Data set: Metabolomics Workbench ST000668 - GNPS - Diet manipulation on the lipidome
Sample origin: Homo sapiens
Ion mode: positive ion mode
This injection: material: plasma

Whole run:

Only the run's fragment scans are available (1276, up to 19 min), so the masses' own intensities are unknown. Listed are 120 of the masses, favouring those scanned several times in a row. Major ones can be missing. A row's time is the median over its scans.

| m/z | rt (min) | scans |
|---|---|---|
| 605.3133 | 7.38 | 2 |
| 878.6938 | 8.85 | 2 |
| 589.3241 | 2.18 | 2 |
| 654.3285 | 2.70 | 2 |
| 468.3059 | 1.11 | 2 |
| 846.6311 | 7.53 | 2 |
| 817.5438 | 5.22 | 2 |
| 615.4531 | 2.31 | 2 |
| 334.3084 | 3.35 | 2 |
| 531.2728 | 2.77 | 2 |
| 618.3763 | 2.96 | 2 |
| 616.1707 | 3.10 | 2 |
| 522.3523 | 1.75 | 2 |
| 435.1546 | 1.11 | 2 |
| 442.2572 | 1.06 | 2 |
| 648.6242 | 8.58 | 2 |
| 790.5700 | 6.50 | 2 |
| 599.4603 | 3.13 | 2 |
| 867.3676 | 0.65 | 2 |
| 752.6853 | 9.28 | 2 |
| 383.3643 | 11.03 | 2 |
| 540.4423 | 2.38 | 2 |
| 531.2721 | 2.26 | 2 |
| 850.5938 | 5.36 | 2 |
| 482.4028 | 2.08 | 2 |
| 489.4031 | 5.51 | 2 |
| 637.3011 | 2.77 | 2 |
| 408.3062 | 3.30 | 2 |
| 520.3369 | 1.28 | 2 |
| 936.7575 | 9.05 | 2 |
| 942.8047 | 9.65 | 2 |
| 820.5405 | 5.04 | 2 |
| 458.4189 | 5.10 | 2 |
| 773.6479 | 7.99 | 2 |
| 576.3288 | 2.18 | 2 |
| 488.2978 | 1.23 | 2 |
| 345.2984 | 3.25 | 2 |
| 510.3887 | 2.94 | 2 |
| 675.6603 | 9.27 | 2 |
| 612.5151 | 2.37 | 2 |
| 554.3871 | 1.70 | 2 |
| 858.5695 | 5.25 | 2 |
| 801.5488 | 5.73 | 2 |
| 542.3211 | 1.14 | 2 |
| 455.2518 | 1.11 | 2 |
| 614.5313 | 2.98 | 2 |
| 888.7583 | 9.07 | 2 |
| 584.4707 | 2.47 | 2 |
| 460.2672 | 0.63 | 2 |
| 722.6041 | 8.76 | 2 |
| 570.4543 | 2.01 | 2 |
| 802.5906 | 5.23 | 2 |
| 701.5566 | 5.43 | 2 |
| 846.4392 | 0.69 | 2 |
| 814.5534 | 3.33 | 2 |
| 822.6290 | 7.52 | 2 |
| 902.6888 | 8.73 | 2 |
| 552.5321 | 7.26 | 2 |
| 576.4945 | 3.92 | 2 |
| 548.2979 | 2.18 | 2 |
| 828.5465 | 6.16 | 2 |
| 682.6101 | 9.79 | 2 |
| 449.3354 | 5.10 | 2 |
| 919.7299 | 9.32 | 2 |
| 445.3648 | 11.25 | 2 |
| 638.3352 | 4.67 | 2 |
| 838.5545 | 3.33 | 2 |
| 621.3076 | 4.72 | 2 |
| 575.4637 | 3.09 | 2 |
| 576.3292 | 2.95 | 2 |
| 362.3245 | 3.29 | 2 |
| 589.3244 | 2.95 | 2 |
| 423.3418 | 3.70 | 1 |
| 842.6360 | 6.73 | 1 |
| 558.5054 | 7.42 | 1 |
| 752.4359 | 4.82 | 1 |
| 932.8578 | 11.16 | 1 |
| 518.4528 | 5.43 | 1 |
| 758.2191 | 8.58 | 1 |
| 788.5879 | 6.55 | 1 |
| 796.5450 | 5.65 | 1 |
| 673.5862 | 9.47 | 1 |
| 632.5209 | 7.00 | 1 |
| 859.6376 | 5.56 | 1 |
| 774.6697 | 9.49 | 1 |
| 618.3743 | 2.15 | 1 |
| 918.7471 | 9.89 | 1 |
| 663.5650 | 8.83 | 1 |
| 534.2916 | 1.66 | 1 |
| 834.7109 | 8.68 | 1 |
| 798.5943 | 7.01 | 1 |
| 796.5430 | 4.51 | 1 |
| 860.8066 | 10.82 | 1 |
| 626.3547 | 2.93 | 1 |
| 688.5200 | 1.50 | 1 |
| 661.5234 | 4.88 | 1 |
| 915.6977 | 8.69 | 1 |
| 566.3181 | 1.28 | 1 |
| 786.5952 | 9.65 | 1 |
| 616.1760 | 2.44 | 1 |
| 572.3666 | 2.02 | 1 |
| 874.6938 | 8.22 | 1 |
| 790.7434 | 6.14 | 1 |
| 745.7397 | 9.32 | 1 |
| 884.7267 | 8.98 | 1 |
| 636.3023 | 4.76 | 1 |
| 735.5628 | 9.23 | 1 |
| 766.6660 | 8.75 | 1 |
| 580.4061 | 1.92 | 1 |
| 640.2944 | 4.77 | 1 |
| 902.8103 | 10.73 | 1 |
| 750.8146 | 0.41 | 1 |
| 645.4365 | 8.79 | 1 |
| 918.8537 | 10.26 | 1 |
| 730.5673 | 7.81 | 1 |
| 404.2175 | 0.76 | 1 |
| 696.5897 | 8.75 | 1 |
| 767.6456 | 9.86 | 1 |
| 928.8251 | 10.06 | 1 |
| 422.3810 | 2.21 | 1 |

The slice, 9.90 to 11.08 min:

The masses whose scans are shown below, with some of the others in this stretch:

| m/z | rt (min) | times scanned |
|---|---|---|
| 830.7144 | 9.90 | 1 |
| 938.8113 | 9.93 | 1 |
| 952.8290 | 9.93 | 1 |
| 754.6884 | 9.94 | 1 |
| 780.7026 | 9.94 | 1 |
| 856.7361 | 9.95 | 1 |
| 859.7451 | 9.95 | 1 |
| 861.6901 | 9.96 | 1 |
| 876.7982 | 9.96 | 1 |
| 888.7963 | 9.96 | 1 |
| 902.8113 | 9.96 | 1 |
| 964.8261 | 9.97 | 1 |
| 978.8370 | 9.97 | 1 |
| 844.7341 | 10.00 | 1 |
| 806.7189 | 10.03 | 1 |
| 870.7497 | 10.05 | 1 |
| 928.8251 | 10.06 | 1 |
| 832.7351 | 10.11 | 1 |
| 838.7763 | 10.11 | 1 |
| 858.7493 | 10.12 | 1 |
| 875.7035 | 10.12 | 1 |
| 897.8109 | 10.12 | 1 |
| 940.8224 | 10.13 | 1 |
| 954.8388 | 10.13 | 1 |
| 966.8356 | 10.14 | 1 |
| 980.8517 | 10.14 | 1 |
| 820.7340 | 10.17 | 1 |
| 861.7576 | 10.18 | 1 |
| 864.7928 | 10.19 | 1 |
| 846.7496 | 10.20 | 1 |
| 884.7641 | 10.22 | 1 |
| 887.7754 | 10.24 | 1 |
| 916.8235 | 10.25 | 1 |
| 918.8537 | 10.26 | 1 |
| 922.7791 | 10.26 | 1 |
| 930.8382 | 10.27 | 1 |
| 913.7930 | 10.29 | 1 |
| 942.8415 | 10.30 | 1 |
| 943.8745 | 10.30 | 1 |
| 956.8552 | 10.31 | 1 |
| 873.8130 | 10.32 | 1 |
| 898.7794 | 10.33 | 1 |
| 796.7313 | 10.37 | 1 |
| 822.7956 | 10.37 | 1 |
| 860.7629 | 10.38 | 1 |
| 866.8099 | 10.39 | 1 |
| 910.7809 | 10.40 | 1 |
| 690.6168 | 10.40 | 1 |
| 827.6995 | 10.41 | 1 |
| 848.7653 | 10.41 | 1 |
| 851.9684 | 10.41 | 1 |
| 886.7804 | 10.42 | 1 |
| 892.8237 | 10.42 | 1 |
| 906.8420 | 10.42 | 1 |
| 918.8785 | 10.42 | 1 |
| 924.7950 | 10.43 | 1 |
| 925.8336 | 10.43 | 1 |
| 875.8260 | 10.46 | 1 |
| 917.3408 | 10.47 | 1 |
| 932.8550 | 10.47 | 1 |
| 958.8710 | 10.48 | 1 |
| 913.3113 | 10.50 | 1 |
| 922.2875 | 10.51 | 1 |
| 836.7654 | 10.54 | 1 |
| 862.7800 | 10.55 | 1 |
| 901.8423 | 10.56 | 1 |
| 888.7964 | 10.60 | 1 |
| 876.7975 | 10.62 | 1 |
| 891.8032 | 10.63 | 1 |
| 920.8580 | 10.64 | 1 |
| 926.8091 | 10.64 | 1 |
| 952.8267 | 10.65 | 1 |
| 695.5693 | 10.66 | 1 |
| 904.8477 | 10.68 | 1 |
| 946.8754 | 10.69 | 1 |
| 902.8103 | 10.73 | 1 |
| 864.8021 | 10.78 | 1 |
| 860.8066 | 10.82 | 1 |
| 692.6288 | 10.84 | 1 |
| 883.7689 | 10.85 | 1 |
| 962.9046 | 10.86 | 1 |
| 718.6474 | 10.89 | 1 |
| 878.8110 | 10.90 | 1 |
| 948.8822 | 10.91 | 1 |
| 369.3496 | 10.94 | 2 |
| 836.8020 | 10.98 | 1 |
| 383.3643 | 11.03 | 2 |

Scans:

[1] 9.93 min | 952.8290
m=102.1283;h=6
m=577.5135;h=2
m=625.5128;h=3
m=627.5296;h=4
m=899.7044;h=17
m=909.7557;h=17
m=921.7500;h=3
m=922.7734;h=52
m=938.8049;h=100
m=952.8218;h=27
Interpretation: Best ion formula, uncertain: C61H110NO6+. Some main peaks are unassigned, so the spectrum may be mixed.

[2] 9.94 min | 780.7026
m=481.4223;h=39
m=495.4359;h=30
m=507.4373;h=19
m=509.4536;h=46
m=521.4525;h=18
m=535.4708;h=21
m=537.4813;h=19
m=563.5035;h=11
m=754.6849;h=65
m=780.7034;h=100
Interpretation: triacylglycerol; TG 45:1; C48H90O6; [M+NH4]+.
Assigned peaks: m/z 481.4223 C30H57O4+; m/z 507.4373 C32H59O4+; m/z 509.4536 C32H61O4+; m/z 521.4525 C33H61O4+; m/z 535.4708 C34H63O4+; m/z 563.5035 C36H67O4+; m/z 780.7034 C48H94NO6+ (precursor)

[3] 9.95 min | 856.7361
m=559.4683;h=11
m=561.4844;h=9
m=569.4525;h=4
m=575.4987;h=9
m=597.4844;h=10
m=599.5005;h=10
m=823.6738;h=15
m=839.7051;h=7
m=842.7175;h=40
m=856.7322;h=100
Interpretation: The ion is C54H98NO6+. Class: Glycerolipids.
Assigned peaks: m/z 559.4683 C36H63O4+; m/z 561.4844 C36H65O4+; m/z 569.4525 C37H61O4+; m/z 575.4987 C37H67O4+; m/z 597.4844 C39H65O4+; m/z 599.5005 C39H67O4+; m/z 842.7175 C53H96NO6+ (loss of CH2); m/z 856.7322 C54H98NO6+ (precursor)

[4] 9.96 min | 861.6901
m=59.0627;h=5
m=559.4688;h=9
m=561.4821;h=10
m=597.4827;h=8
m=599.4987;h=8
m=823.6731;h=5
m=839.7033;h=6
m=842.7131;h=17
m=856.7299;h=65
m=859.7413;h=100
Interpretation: The ion is C54H94NaO6+. This ion alone may not settle the call. Some main peaks are unassigned, so the spectrum may be mixed.

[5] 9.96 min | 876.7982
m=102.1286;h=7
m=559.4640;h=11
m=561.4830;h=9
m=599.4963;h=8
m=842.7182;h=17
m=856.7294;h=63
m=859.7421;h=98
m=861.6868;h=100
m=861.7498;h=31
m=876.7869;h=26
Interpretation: Best ion formula, uncertain: C55H106NO6+. Some main peaks are unassigned, so the spectrum may be mixed.

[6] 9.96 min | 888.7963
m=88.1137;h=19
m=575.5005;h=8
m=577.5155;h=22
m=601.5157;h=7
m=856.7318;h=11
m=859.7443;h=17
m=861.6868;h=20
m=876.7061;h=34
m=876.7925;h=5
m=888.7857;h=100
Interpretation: The ion is C56H106NO6+.

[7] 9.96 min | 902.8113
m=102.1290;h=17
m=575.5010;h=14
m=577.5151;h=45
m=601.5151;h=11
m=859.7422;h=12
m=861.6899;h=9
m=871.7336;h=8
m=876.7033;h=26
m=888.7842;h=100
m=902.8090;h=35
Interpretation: Best ion formula, uncertain: C57H108NO6+. A better scan would help confirm this. Some main peaks are unassigned, so the spectrum may be mixed.

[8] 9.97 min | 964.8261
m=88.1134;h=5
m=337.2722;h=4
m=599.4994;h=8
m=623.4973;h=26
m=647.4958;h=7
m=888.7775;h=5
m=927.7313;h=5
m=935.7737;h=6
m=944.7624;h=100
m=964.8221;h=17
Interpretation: Best ion formula, uncertain: C62H110NO6+. Some main peaks are unassigned, so the spectrum may be mixed.

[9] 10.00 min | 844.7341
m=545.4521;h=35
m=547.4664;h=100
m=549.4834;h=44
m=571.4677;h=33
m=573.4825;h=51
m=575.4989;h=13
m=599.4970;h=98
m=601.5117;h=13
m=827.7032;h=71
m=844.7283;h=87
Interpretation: Lipid: TG 50:4 (C53H94O6, [M+NH4]+).
Assigned peaks: m/z 545.4521 C35H61O4+; m/z 549.4834 C35H65O4+; m/z 571.4677 C37H63O4+; m/z 575.4989 C37H67O4+; m/z 844.7283 C53H98NO6+ (precursor)

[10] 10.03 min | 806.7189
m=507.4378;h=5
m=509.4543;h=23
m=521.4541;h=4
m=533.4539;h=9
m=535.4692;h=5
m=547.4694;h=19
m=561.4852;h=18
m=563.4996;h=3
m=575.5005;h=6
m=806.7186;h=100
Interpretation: Lipid: TG 47:2 (C50H92O6, [M+NH4]+).
Assigned peaks: m/z 507.4378 C32H59O4+; m/z 509.4543 C32H61O4+; m/z 521.4541 C33H61O4+; m/z 533.4539 C34H61O4+; m/z 535.4692 C34H63O4+; m/z 547.4694 C35H63O4+; m/z 561.4852 C36H65O4+; m/z 563.4996 C36H67O4+; m/z 575.5005 C37H67O4+; m/z 806.7186 C50H96NO6+ (precursor)

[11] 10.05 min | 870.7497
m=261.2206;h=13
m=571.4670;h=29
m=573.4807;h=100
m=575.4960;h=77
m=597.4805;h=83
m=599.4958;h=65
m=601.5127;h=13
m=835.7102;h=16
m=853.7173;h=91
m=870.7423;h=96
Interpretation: Precursor ion composition C55H100NO6+; no structure assigned.
Assigned peaks: m/z 261.2206 C18H29O+; m/z 870.7423 C55H100NO6+ (precursor)

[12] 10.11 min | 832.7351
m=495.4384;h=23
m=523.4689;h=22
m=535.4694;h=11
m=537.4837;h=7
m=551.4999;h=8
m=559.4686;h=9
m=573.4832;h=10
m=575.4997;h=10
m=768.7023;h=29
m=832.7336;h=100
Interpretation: The ion is C52H98NO6+. Class: Glycerolipids.
Assigned peaks: m/z 495.4384 C31H59O4+; m/z 523.4689 C33H63O4+; m/z 535.4694 C34H63O4+; m/z 537.4837 C34H65O4+; m/z 551.4999 C35H67O4+; m/z 559.4686 C36H63O4+; m/z 573.4832 C37H65O4+; m/z 575.4997 C37H67O4+; m/z 768.7023 C47H94NO6+ (loss of C5H4); m/z 832.7336 C52H98NO6+ (precursor)

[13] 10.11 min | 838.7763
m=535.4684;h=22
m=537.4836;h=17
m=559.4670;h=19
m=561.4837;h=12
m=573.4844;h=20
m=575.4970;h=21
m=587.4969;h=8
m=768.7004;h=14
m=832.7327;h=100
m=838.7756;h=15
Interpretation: Best ion formula, uncertain: C52H104NO6+. A better scan would help confirm this. Some main peaks are unassigned, so the spectrum may be mixed.

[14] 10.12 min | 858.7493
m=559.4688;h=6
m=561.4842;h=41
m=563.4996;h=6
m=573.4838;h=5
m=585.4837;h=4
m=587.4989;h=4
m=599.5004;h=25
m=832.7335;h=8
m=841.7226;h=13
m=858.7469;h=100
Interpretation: The ion is C54H100NO6+.
Assigned peaks: m/z 559.4688 C36H63O4+; m/z 561.4842 C36H65O4+; m/z 563.4996 C36H67O4+; m/z 573.4838 C37H65O4+; m/z 585.4837 C38H65O4+; m/z 587.4989 C38H67O4+; m/z 599.5004 C39H67O4+; m/z 832.7335 C52H98NO6+ (loss of C2H2); m/z 841.7226 C54H97O6+ (loss of NH3); m/z 858.7469 C54H100NO6+ (precursor)

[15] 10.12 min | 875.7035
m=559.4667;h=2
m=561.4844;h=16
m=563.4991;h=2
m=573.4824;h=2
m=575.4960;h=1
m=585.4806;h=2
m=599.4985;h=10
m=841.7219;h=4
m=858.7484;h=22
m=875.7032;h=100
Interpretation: Best ion formula, uncertain: C55H96NaO6+.
Assigned peaks: m/z 559.4667 C34H64NaO4+; m/z 573.4824 C35H66NaO4+; m/z 585.4806 C36H66NaO4+; m/z 875.7032 C55H96NaO6+ (precursor)

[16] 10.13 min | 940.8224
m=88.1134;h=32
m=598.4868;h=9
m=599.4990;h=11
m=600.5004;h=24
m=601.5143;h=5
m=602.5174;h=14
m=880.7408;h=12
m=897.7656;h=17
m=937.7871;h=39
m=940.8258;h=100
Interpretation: Best ion formula, uncertain: C60H110NO6+. A better scan would help confirm this.

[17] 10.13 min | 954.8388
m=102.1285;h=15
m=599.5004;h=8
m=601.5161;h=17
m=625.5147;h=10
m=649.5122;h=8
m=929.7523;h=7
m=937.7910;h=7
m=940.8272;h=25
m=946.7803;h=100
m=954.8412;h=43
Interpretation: Best ion formula, uncertain: C61H112NO6+. A better scan would help confirm this.

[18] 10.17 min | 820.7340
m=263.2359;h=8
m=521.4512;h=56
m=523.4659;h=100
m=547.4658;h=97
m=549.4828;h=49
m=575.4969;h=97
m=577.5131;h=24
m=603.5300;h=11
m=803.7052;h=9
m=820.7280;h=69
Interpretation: Level 3: TG 48:2 | C51H94O6 | [M+NH4]+.
Assigned peaks: m/z 263.2359 C18H31O+; m/z 603.5300 C39H71O4+; m/z 820.7280 C51H98NO6+ (precursor)

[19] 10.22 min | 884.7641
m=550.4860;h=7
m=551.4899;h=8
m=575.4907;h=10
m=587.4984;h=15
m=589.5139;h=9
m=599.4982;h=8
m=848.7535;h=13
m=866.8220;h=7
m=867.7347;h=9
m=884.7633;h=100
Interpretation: The ion is C56H102NO6+.

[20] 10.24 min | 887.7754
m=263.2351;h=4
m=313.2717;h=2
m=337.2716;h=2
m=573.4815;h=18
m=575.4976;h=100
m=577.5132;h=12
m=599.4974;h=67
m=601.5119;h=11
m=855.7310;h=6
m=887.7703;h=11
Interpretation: The ion is C55H103N2O6+. This ion alone may not settle the call.
Assigned peaks: m/z 573.4815 C32H65N2O6+; m/z 575.4976 C32H67N2O6+; m/z 577.5132 C32H69N2O6+; m/z 599.4974 C34H67N2O6+; m/z 601.5119 C34H69N2O6+; m/z 887.7703 C55H103N2O6+ (precursor)

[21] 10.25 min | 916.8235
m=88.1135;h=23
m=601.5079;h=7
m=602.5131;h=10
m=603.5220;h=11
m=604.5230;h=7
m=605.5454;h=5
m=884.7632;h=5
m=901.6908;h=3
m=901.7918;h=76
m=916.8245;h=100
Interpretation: Best ion formula, uncertain: C58H110NO6+. A better scan would help confirm this.

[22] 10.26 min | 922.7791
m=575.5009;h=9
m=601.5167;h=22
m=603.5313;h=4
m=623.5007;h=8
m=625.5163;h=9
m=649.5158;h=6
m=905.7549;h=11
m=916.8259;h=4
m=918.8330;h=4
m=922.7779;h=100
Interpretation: Level 3: TG 56:7 | C59H100O6 | [M+NH4]+.
Assigned peaks: m/z 575.5009 C37H67O4+; m/z 601.5167 C39H69O4+; m/z 603.5313 C39H71O4+; m/z 623.5007 C41H67O4+; m/z 625.5163 C41H69O4+; m/z 649.5158 C43H69O4+; m/z 905.7549 C59H101O6+ (loss of NH3); m/z 922.7779 C59H104NO6+ (precursor)

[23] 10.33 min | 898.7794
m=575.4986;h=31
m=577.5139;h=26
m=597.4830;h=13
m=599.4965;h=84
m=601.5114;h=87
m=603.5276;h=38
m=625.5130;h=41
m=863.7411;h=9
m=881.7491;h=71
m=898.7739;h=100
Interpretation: Lipid: TG 54:5 (C57H100O6, [M+NH4]+). Only the total of carbons and double bonds is known.
Assigned peaks: m/z 575.4986 C37H67O4+; m/z 597.4830 C39H65O4+; m/z 898.7739 C57H104NO6+ (precursor)

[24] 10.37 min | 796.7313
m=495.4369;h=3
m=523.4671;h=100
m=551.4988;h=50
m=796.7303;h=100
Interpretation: triacylglycerol; TG 46:0; C49H94O6; [M+NH4]+.
Assigned peaks: m/z 551.4988 C35H67O4+; m/z 796.7303 C49H98NO6+ (precursor)

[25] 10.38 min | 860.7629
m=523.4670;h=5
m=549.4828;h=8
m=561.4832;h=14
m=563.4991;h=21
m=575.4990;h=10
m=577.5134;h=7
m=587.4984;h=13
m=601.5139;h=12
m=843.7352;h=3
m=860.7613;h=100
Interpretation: [M+NH4]+ of TG 51:3, C54H98O6 (rule-based lipid annotation). Only the total of carbons and double bonds is known.
Assigned peaks: m/z 561.4832 C36H65O4+; m/z 563.4991 C36H67O4+; m/z 575.4990 C37H67O4+; m/z 587.4984 C38H67O4+; m/z 860.7613 C54H102NO6+ (precursor)

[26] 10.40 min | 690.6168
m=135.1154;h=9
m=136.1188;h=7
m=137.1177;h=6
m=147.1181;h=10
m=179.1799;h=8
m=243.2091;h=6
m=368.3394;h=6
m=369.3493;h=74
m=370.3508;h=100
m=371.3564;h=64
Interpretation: CE 20:4, C47H76O2, [M+NH4]+; cholesteryl ester by its class-specific fragments. The chain is known only by its carbons and double bonds.
Assigned peaks: m/z 179.1799 C13H23+; m/z 243.2091 C18H27+; m/z 369.3493 C27H45+

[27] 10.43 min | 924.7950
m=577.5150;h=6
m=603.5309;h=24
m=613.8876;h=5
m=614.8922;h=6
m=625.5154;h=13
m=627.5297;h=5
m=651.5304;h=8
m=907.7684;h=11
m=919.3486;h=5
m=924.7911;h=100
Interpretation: Level 3: TG 56:6 | C59H102O6 | [M+NH4]+.
Assigned peaks: m/z 577.5150 C37H69O4+; m/z 603.5309 C39H71O4+; m/z 625.5154 C41H69O4+; m/z 627.5297 C41H71O4+; m/z 651.5304 C43H71O4+; m/z 907.7684 C59H103O6+ (loss of NH3); m/z 924.7911 C59H106NO6+ (precursor)

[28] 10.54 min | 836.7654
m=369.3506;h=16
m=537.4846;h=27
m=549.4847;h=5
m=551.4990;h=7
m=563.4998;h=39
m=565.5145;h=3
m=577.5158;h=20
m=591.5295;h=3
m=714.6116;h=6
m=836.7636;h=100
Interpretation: triacylglycerol; TG 49:1; C52H98O6; [M+NH4]+.
Assigned peaks: m/z 369.3506 C27H45+; m/z 537.4846 C34H65O4+; m/z 549.4847 C35H65O4+; m/z 551.4990 C35H67O4+; m/z 563.4998 C36H67O4+; m/z 565.5145 C36H69O4+; m/z 577.5158 C37H69O4+; m/z 836.7636 C52H102NO6+ (precursor)

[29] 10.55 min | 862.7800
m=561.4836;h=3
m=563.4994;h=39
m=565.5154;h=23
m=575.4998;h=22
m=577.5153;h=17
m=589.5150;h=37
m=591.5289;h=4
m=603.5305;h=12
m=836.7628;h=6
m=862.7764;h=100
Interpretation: triacylglycerol; TG 51:2; C54H100O6; [M+NH4]+.
Assigned peaks: m/z 561.4836 C36H65O4+; m/z 563.4994 C36H67O4+; m/z 565.5154 C36H69O4+; m/z 575.4998 C37H67O4+; m/z 577.5153 C37H69O4+; m/z 589.5150 C38H69O4+; m/z 603.5305 C39H71O4+; m/z 862.7764 C54H104NO6+ (precursor)

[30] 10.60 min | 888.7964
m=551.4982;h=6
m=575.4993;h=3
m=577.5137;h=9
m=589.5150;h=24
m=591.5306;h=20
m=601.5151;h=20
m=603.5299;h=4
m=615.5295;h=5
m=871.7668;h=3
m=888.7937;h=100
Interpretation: Lipid: TG 53:3 (C56H102O6, [M+NH4]+).
Assigned peaks: m/z 575.4993 C37H67O4+; m/z 589.5150 C38H69O4+; m/z 591.5306 C38H71O4+; m/z 601.5151 C39H69O4+; m/z 603.5299 C39H71O4+; m/z 615.5295 C40H71O4+; m/z 888.7937 C56H106NO6+ (precursor)

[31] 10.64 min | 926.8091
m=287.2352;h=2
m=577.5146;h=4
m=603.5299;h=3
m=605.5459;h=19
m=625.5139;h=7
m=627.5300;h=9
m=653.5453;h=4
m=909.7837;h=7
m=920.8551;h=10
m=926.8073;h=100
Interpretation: [M+NH4]+ of TG 56:5, C59H104O6 (rule-based lipid annotation).
Assigned peaks: m/z 287.2352 C20H31O+; m/z 577.5146 C37H69O4+; m/z 603.5299 C39H71O4+; m/z 605.5459 C39H73O4+; m/z 625.5139 C41H69O4+; m/z 627.5300 C41H71O4+; m/z 653.5453 C43H73O4+; m/z 909.7837 C59H105O6+ (loss of NH3); m/z 926.8073 C59H108NO6+ (precursor)

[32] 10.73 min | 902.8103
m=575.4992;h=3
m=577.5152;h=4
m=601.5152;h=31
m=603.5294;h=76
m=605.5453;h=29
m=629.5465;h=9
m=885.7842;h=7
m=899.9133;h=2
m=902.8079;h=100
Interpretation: Lipid: TG 54:3 (C57H104O6, [M+NH4]+).
Assigned peaks: m/z 577.5152 C37H69O4+; m/z 601.5152 C39H69O4+; m/z 605.5453 C39H73O4+; m/z 629.5465 C41H73O4+; m/z 885.7842 C57H105O6+ (loss of NH3); m/z 902.8079 C57H108NO6+ (precursor)

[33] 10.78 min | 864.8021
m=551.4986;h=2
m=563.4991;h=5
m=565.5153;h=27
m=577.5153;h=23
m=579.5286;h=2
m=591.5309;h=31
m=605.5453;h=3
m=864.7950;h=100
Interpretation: C54H106NO6+; most likely C54H102O6 as [M+NH4]+. No structure assigned. Class: Glycerolipids.
Assigned peaks: m/z 563.4991 C36H67O4+; m/z 565.5153 C36H69O4+; m/z 577.5153 C37H69O4+; m/z 591.5309 C38H71O4+; m/z 605.5453 C39H73O4+; m/z 864.7950 C54H106NO6+ (precursor)

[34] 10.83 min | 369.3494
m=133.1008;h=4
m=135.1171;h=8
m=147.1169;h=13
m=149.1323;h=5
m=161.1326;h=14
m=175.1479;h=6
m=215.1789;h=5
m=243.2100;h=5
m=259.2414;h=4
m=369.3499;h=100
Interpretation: The ion is C27H45+.
Assigned peaks: m/z 133.1008 C10H13+; m/z 135.1171 C10H15+; m/z 147.1169 C11H15+; m/z 149.1323 C11H17+; m/z 161.1326 C12H17+; m/z 175.1479 C13H19+; m/z 215.1789 C16H23+; m/z 243.2100 C18H27+; m/z 259.2414 C19H31+; m/z 369.3499 C27H45+ (precursor)

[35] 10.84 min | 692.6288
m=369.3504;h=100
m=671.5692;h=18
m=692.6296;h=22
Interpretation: Fragments are those of a cholesteryl ester. Mass fits CE 20:3, C47H78O2, as [M+NH4]+. Double-bond position and branching are not determined.
Assigned peaks: m/z 369.3504 C27H45+; m/z 692.6296 C47H82NO2+ (precursor)

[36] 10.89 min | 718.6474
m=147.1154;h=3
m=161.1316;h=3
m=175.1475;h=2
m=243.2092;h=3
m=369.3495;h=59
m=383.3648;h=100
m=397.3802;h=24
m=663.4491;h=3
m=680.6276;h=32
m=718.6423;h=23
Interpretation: Lipid: CE 22:4 (C49H80O2, [M+NH4]+).
Assigned peaks: m/z 369.3495 C27H45+; m/z 383.3648 C28H47+; m/z 397.3802 C29H49+; m/z 718.6423 C49H84NO2+ (precursor)

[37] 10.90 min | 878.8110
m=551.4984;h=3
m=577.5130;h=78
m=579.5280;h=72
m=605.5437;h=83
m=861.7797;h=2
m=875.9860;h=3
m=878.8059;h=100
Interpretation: Lipid: TG 52:1 (C55H104O6, [M+NH4]+).

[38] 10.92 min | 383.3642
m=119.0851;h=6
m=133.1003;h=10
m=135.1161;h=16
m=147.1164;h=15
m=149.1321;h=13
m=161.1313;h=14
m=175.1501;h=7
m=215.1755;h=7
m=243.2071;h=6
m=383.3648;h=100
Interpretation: Best ion formula, uncertain: C28H47+. Class: Steroids and steroid derivatives.
Structure candidates, most likely first: Campesterol, CC(C)C(C)CCC(C)C1CCC2C3CC=C4CC(O)CCC4(C)C3CCC12C as [M+H-H2O]+, p=0.10; 6alpha-hydroxycampestanol, CC(C)C(C)CCC(C)C1CCC2C3CC(O)C4CC(O)CCC4(C)C3CCC12C as [M+H-2H2O]+, p=0.10; C=C1CCC2(C)C(=CCC3C2CCC2(C)C(C(C)CCCC(C)C)CCC32)C1 as [M+H]+, p=0.05; CC(C)CCCCC(C)C1CCC2C3CC=C4CC(O)CCC4(C)C3CCC12C as [M+H-H2O]+ (in silico), p=0.04; CC(CCCC(C)(C)C)C1CCC2C3CC=C4CC(O)CCC4(C)C3CCC12C as [M+H-H2O]+, p=0.04; something else, p=0.67
Assigned peaks: m/z 119.0851 C9H11+; m/z 133.1003 C10H13+; m/z 135.1161 C10H15+; m/z 147.1164 C11H15+; m/z 149.1321 C11H17+; m/z 161.1313 C12H17+; m/z 383.3648 C28H47+ (precursor)

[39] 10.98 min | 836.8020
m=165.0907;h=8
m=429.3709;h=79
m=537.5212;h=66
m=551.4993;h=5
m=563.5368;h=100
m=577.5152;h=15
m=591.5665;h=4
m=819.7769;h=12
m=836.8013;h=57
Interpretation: Best ion formula, uncertain: C53H106NO5+.
Assigned peaks: m/z 165.0907 C10H13O2+; m/z 429.3709 C29H49O2+; m/z 537.5212 C35H69O3+; m/z 551.4993 C35H67O4+; m/z 563.5368 C37H71O3+; m/z 591.5665 C39H75O3+; m/z 819.7769 C53H103O5+ (loss of NH3); m/z 836.8013 C53H106NO5+ (precursor)

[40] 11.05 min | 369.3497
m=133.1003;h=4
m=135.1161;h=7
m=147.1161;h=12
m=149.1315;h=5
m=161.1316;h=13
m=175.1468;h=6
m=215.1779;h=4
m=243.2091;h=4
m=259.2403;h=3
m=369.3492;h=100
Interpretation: The ion is C27H45+.
Assigned peaks: m/z 133.1003 C10H13+; m/z 135.1161 C10H15+; m/z 147.1161 C11H15+; m/z 149.1315 C11H17+; m/z 161.1316 C12H17+; m/z 175.1468 C13H19+; m/z 215.1779 C16H23+; m/z 243.2091 C18H27+; m/z 259.2403 C19H31+; m/z 369.3492 C27H45+ (precursor)

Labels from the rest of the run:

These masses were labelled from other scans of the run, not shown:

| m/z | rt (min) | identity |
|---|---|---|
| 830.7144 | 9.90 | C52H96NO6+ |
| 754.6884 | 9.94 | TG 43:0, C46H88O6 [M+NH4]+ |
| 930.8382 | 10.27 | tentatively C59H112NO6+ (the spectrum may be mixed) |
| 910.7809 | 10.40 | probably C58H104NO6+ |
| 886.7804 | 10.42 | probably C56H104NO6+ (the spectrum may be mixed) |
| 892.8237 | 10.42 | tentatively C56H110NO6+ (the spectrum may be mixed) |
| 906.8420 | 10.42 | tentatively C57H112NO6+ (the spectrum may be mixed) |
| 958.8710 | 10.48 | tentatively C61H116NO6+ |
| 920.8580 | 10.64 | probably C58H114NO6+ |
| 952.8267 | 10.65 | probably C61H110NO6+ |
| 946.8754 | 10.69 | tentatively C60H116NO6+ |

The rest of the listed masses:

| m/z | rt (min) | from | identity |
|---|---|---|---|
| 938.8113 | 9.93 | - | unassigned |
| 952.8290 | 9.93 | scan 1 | tentatively C61H110NO6+ (the spectrum may be mixed) |
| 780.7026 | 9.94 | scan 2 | TG 45:1, C48H90O6 [M+NH4]+ |
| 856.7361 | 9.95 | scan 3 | C54H98NO6+ |
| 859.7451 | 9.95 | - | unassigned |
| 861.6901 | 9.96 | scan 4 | probably C54H94NaO6+ (the spectrum may be mixed) |
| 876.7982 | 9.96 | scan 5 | tentatively C55H106NO6+ (the spectrum may be mixed) |
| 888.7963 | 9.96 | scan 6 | probably C56H106NO6+ |
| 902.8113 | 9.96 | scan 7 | tentatively C57H108NO6+ (the spectrum may be mixed) |
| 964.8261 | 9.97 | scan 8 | tentatively C62H110NO6+ (the spectrum may be mixed) |
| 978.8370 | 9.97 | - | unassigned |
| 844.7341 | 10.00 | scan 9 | TG 50:4, C53H94O6 [M+NH4]+ |
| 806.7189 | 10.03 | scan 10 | TG 47:2, C50H92O6 [M+NH4]+ |
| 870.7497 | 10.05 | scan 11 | C55H100NO6+ |
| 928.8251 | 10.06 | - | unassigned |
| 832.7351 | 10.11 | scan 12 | C52H98NO6+ |
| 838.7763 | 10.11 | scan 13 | tentatively C52H104NO6+ (the spectrum may be mixed) |
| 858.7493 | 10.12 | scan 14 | C54H100NO6+ |
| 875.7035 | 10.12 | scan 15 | tentatively C55H96NaO6+ |
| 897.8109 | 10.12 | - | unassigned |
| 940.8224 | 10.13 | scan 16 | tentatively C60H110NO6+ |
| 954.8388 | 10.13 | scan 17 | tentatively C61H112NO6+ |
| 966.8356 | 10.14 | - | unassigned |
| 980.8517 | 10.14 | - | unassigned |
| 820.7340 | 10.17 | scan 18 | TG 48:2, C51H94O6 [M+NH4]+ |
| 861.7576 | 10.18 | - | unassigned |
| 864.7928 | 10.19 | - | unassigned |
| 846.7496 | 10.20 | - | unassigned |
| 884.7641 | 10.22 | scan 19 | probably C56H102NO6+ |
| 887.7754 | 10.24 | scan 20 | probably C55H103N2O6+ |
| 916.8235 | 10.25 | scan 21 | tentatively C58H110NO6+ |
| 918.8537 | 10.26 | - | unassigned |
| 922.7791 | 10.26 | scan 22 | TG 56:7, C59H100O6 [M+NH4]+ |
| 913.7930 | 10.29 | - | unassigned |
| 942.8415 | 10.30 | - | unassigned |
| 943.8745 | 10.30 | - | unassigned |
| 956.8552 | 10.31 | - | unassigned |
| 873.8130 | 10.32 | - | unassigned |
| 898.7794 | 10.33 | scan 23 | TG 54:5, C57H100O6 [M+NH4]+ |
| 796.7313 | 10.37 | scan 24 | TG 46:0, C49H94O6 [M+NH4]+ |
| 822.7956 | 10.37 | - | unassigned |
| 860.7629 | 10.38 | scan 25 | TG 51:3, C54H98O6 [M+NH4]+ |
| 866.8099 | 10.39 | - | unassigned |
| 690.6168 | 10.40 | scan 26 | CE 20:4, C47H76O2 [M+NH4]+ |
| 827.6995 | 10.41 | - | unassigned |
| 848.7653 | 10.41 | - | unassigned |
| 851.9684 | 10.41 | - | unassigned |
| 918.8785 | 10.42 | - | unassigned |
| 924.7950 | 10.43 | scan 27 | TG 56:6, C59H102O6 [M+NH4]+ |
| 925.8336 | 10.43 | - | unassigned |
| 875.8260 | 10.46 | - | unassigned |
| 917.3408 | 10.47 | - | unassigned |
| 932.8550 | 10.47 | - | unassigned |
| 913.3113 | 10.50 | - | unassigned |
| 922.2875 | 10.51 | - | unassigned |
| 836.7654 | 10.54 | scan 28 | TG 49:1, C52H98O6 [M+NH4]+ |
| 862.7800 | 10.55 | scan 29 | TG 51:2, C54H100O6 [M+NH4]+ |
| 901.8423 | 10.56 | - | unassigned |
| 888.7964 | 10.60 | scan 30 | TG 53:3, C56H102O6 [M+NH4]+ |
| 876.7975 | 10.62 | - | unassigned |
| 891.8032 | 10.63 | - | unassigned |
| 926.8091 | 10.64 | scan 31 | TG 56:5, C59H104O6 [M+NH4]+ |
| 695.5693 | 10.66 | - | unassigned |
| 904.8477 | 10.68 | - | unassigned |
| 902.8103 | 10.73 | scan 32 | TG 54:3, C57H104O6 [M+NH4]+ |
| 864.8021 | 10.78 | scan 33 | probably C54H102O6 [M+NH4]+ |
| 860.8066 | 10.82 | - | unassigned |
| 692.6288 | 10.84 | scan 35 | CE 20:3, C47H78O2 [M+NH4]+ |
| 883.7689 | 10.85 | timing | probably [M+Na]+ of the molecule that gives 878.8110 (TG 52:1) |
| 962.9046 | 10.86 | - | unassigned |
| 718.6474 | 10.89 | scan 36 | CE 22:4, C49H80O2 [M+NH4]+ |
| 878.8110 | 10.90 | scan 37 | TG 52:1, C55H104O6 [M+NH4]+ |
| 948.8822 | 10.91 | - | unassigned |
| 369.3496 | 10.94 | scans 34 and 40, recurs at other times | C27H45+ (perhaps background, or a peak's tail) |
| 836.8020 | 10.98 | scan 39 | tentatively C53H106NO5+ |
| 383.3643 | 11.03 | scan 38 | tentatively C28H47+ |

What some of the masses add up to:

- At 10.90 min, 2 masses probably come from one molecule, TG 52:1 (C55H104O6): 878.8110 [M+NH4]+ and 883.7689 [M+Na]+.